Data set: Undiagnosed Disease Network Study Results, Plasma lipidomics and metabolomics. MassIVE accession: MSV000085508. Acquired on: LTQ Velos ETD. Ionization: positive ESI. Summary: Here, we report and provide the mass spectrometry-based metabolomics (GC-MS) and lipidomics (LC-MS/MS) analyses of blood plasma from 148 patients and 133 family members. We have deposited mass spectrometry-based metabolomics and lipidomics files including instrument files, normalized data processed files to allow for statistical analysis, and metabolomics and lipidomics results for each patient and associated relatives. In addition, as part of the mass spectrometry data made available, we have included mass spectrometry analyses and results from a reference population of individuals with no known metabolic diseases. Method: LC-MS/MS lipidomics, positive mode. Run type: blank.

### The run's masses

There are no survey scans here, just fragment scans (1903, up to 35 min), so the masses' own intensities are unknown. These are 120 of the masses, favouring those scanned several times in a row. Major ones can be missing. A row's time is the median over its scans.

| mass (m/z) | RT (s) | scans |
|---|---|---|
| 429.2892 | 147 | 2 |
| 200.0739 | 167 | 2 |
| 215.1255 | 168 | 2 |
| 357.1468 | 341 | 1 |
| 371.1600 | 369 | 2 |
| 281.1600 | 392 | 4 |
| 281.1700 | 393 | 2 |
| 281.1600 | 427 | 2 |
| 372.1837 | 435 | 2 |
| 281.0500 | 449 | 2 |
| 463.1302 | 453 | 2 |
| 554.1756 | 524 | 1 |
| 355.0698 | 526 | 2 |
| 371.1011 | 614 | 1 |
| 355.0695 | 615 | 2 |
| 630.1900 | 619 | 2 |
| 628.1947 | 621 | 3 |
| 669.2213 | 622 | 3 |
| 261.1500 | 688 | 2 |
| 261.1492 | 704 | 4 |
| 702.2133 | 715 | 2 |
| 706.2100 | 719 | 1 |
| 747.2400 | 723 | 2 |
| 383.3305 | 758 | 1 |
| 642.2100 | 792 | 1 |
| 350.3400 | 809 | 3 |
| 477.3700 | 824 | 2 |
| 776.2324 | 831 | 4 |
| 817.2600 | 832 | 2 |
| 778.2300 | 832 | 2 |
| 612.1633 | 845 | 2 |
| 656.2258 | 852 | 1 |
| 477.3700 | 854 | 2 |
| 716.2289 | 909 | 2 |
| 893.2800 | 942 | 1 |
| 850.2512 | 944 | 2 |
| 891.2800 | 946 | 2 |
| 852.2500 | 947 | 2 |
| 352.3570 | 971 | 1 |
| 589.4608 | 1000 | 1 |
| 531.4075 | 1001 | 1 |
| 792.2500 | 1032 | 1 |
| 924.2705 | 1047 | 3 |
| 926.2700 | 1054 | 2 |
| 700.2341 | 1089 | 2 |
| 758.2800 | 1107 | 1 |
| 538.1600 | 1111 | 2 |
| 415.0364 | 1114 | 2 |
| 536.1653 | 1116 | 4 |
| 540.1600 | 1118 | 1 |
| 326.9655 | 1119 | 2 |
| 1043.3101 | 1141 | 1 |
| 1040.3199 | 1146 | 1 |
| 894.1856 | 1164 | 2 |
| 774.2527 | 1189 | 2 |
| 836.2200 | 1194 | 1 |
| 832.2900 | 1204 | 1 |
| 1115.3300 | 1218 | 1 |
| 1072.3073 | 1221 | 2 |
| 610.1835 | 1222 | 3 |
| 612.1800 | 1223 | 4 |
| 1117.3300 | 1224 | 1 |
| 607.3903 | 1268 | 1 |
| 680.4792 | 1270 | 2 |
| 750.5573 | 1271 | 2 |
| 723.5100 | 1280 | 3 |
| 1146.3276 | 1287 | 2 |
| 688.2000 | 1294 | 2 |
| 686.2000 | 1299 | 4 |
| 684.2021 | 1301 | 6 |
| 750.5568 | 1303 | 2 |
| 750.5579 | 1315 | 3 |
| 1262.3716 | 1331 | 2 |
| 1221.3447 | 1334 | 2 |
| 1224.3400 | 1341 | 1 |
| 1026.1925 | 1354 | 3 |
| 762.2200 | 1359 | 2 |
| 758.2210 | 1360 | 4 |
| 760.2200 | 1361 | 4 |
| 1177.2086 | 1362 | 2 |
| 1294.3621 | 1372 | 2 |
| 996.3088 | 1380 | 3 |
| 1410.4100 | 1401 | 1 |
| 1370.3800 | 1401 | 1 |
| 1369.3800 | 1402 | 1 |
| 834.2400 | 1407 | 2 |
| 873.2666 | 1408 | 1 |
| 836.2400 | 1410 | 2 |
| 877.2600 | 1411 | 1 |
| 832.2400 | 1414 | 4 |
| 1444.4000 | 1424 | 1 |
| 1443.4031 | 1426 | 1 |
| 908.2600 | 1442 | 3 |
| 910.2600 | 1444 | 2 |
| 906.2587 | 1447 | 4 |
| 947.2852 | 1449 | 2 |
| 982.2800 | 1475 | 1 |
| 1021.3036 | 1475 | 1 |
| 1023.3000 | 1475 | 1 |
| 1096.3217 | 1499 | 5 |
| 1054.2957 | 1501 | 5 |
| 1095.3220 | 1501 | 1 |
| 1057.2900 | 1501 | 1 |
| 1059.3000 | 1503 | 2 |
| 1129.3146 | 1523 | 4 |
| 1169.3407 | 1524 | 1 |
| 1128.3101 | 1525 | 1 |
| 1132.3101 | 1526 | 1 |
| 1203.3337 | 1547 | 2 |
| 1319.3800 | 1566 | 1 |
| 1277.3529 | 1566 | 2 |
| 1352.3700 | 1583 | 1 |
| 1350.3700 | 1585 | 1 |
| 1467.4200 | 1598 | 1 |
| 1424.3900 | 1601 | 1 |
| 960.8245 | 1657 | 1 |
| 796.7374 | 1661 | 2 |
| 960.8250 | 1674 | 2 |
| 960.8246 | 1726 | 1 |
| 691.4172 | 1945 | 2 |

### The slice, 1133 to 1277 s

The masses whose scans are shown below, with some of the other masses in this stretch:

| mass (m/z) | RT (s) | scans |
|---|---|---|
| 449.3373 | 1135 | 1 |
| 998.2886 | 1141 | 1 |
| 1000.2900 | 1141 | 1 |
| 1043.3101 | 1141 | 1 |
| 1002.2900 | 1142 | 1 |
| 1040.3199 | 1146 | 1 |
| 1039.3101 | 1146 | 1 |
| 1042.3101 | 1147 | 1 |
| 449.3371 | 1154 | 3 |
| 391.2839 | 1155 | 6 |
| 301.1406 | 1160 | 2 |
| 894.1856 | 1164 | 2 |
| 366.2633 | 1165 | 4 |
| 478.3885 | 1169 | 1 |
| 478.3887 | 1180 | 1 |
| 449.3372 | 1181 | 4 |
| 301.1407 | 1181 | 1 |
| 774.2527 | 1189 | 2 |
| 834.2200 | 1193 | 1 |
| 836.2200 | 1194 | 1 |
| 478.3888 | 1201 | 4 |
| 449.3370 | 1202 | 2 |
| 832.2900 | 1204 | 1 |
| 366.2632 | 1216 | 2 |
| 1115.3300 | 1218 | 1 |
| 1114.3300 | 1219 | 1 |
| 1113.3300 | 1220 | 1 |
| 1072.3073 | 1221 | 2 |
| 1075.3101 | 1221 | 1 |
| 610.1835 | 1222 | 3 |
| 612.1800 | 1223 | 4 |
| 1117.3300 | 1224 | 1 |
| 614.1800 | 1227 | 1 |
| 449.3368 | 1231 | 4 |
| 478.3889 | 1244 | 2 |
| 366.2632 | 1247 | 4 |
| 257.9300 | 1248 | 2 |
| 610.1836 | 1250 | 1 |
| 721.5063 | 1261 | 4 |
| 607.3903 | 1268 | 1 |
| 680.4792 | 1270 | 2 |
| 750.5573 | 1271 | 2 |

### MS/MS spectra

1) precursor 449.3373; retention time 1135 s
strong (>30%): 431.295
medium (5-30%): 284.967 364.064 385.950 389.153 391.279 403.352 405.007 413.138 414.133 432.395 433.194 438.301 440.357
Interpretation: Tentative composition C26H45N2O4+. A better scan would help confirm this. Much of the strong signal is not assigned to this ion.

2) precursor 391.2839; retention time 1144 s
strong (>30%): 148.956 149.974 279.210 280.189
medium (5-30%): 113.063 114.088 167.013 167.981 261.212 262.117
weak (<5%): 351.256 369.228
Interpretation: Tentative composition C24H39O4+. Much of the strong signal is not assigned to this ion.

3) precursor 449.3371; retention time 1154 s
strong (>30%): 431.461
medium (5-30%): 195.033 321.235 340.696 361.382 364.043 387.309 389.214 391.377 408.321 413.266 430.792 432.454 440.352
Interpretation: Tentative composition C26H45N2O4+. A better scan would help confirm this. Much of the strong signal is not assigned to this ion.

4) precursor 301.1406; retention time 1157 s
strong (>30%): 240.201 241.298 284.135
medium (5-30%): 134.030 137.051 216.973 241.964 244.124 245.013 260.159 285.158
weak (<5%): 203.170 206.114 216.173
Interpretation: The ion is C16H22NaO4+. Another ion of the same compound would help confirm this. Much of the strong signal is not assigned to this ion.

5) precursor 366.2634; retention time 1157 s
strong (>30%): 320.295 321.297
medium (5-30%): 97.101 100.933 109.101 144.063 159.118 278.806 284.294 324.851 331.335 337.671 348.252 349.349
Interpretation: Fragments with one fitting formula: 109.101 C8H13+, 97.101 C7H13+.

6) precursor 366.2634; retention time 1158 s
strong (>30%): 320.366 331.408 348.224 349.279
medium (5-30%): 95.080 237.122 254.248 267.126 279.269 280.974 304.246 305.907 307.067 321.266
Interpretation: Tentative composition C21H36NO4+. Much of the strong signal is not assigned to this ion.

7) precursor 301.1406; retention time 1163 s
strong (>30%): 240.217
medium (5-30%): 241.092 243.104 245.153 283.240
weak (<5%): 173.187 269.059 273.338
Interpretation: The ion is C16H22NaO4+. Another ion of the same compound would help confirm this. Much of the strong signal is not assigned to this ion.

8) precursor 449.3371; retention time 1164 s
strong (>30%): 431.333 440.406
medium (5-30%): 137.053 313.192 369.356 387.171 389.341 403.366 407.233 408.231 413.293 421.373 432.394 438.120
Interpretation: Tentative composition C26H45N2O4+.

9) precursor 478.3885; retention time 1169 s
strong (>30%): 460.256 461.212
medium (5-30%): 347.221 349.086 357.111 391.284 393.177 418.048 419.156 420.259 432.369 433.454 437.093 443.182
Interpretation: Tentative composition C29H52NO4+. Much of the strong signal is not assigned to this ion.

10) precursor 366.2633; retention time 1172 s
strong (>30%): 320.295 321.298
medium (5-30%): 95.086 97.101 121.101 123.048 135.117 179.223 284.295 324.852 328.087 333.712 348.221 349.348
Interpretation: Fragments with one fitting formula: 135.117 C10H15+, 121.101 C9H13+, 97.101 C7H13+, 95.086 C7H11+.

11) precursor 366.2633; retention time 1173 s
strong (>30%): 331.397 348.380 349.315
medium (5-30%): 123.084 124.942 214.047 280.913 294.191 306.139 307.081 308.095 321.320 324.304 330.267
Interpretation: Tentative composition C21H36NO4+. Much of the strong signal is not assigned to this ion.

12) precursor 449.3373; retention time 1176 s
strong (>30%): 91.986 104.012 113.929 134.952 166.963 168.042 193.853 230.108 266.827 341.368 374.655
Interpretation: Tentative composition C26H45N2O4+. A better scan would help confirm this.

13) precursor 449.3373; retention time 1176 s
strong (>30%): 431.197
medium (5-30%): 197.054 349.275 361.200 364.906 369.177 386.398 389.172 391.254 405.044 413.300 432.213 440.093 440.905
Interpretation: Tentative composition C26H45N2O4+. A better scan would help confirm this. Much of the strong signal is not assigned to this ion.

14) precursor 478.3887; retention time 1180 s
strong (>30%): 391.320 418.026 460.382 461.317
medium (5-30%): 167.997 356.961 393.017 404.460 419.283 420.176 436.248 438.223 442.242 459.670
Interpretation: Tentative composition C29H52NO4+. Much of the strong signal is not assigned to this ion.

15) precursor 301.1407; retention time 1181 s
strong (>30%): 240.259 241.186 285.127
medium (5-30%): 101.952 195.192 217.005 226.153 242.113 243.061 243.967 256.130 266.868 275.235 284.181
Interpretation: The ion is C16H22NaO4+. Another ion of the same compound would help confirm this. Much of the strong signal is not assigned to this ion.

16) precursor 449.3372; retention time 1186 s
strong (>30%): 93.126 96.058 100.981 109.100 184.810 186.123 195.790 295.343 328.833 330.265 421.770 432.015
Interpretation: Tentative composition C26H45N2O4+. A better scan would help confirm this.

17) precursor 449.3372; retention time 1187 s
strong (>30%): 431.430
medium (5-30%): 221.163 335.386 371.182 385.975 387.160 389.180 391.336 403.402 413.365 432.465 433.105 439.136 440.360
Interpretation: Tentative composition C26H45N2O4+. A better scan would help confirm this. Much of the strong signal is not assigned to this ion.

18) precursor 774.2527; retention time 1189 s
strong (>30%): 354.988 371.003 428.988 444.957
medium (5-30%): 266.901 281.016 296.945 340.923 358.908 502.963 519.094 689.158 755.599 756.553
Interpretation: Likely siloxane background ion. A better scan would help confirm this. (p = 0.93)

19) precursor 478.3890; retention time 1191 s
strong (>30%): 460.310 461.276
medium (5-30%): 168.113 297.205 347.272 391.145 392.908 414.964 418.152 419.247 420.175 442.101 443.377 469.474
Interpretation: Tentative composition C29H52NO4+. Much of the strong signal is not assigned to this ion.

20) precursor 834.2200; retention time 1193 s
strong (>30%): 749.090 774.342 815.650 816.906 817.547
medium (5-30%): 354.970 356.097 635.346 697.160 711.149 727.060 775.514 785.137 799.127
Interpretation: Likely siloxane background ion. A better scan would help confirm this. (p = 0.91)

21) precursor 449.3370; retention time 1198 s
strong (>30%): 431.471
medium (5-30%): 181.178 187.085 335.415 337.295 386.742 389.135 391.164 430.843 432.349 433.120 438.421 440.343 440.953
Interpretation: Tentative composition C26H45N2O4+. A better scan would help confirm this. Much of the strong signal is not assigned to this ion.

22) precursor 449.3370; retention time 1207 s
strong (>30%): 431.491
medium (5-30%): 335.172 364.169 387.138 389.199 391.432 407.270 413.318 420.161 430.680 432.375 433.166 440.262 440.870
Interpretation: Tentative composition C26H45N2O4+. A better scan would help confirm this. Much of the strong signal is not assigned to this ion.

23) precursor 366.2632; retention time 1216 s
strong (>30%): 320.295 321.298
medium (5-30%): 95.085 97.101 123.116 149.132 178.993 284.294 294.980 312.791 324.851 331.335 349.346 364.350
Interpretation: Fragments with one fitting formula: 97.101 C7H13+, 95.085 C7H11+.

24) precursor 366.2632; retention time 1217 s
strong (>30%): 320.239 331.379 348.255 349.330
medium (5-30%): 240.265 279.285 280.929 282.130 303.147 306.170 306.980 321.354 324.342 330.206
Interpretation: Tentative composition C21H36NO4+. Much of the strong signal is not assigned to this ion.

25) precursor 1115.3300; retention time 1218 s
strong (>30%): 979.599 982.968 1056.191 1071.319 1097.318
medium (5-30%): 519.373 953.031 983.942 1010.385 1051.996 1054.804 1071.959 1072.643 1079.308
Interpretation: Neutral losses: H2O to 1097.318, 2 H2O to 1079.308.

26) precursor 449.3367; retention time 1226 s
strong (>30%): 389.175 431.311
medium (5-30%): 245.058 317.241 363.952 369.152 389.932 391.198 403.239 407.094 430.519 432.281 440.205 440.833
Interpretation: Tentative composition C26H45N2O4+. Much of the strong signal is not assigned to this ion.

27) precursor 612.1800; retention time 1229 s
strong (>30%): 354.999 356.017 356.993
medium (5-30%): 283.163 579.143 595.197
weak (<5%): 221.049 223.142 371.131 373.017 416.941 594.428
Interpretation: Likely siloxane background ion. A better scan would help confirm this. (p = 0.93)

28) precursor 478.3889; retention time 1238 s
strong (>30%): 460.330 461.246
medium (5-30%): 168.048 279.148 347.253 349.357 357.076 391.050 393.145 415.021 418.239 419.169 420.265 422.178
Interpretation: Tentative composition C29H52NO4+. A better scan would help confirm this. Much of the strong signal is not assigned to this ion.

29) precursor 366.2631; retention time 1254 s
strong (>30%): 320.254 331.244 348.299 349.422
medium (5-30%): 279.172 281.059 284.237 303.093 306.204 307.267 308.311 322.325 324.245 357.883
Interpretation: Tentative composition C21H36NO4+. Much of the strong signal is not assigned to this ion.

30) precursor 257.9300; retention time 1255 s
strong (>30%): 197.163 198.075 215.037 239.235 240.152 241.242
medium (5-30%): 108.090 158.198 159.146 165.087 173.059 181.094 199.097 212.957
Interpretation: No confident match or formula.

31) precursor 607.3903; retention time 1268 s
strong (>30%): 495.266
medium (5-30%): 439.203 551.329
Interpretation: C38H56O4P+; most likely C38H55O4P as [M+H]+. No structure assigned. (p = 0.88). Likely class: Organic phosphoric acids and derivatives.
Fragment ions:
439.203 C26H32O4P+
495.266 C30H40O4P+
551.329 C34H48O4P+ (loss of C4H8)
Possible structures for C38H55O4P [M+H]+ (probability):
CC(C)(C)c1ccc(OP(=O)(Oc2ccc(C(C)(C)C)cc2C(C)(C)C)Oc2ccc(C(C)(C)C)cc2C(C)(C)C)cc1 (in silico) 0.16
(2-tert-butylphenyl) bis(2,4-ditert-butylphenyl) phosphate, CC(C)(C)c1ccc(OP(=O)(Oc2ccccc2C(C)(C)C)Oc2ccc(C(C)(C)C)cc2C(C)(C)C)c(C(C)(C)C)c1 0.04
not listed 0.80

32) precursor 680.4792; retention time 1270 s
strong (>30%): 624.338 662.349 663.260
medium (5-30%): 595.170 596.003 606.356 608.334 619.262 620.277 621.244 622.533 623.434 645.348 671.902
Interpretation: The ion is C42H67NO4P+. Another ion of the same compound would help confirm this. Much of the strong signal is not assigned to this ion.

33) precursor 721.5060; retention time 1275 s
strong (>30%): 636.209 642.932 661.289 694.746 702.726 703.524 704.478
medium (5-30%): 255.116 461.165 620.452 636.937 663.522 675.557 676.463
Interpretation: Neutral losses: NH3 to 704.478.

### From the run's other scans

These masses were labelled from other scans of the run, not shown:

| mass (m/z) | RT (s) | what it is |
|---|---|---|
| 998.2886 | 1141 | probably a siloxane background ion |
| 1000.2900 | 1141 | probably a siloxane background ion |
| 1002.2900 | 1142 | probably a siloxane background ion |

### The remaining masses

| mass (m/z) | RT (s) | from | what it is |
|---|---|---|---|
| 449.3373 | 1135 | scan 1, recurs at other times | tentatively C26H45N2O4+ (the spectrum may be mixed) (perhaps background, or a peak's tail) |
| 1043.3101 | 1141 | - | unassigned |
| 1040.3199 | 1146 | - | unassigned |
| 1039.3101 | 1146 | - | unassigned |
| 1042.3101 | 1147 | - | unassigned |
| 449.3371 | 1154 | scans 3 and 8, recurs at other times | tentatively C26H45N2O4+ (the spectrum may be mixed) (perhaps background, or a peak's tail) |
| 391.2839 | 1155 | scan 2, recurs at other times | tentatively C24H39O4+ (the spectrum may be mixed) (perhaps background, or a peak's tail) |
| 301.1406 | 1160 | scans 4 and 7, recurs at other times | probably C16H22NaO4+ (the spectrum may be mixed) (perhaps background, or a peak's tail) |
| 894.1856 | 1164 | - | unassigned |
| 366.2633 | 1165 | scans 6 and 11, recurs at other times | tentatively C21H36NO4+ (the spectrum may be mixed) (perhaps background, or a peak's tail) |
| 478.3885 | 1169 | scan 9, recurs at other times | tentatively C29H52NO4+ (the spectrum may be mixed) (perhaps background, or a peak's tail) |
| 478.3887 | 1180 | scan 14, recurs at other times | tentatively C29H52NO4+ (the spectrum may be mixed) (perhaps background, or a peak's tail) |
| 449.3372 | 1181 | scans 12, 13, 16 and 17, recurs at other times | tentatively C26H45N2O4+ (perhaps background, or a peak's tail) |
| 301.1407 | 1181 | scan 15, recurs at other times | probably C16H22NaO4+ (the spectrum may be mixed) (perhaps background, or a peak's tail) |
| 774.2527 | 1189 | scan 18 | probably a siloxane background ion |
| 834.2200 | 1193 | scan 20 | probably a siloxane background ion |
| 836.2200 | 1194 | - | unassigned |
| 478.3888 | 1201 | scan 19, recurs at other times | tentatively C29H52NO4+ (the spectrum may be mixed) (perhaps background, or a peak's tail) |
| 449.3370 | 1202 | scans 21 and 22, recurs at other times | tentatively C26H45N2O4+ (the spectrum may be mixed) (perhaps background, or a peak's tail) |
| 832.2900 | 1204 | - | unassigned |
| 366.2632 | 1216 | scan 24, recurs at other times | tentatively C21H36NO4+ (the spectrum may be mixed) (perhaps background, or a peak's tail) |
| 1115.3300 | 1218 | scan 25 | unassigned |
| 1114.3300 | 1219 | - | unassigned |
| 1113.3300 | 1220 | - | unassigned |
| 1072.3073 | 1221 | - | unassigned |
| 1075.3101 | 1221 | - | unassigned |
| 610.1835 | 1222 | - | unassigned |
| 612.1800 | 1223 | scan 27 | probably a siloxane background ion |
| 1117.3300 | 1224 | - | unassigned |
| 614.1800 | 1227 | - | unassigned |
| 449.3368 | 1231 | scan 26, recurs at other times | tentatively C26H45N2O4+ (the spectrum may be mixed) (perhaps background, or a peak's tail) |
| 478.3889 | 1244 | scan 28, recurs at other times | tentatively C29H52NO4+ (the spectrum may be mixed) (perhaps background, or a peak's tail) |
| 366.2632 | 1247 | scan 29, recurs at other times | tentatively C21H36NO4+ (the spectrum may be mixed) (perhaps background, or a peak's tail) |
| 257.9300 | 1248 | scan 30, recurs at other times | unassigned (perhaps background, or a peak's tail) |
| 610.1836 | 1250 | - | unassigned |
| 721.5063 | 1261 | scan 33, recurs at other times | unassigned (perhaps background, or a peak's tail) |
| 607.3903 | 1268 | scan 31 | probably C38H55O4P [M+H]+ |
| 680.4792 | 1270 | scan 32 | probably C42H67NO4P+ (the spectrum may be mixed) |
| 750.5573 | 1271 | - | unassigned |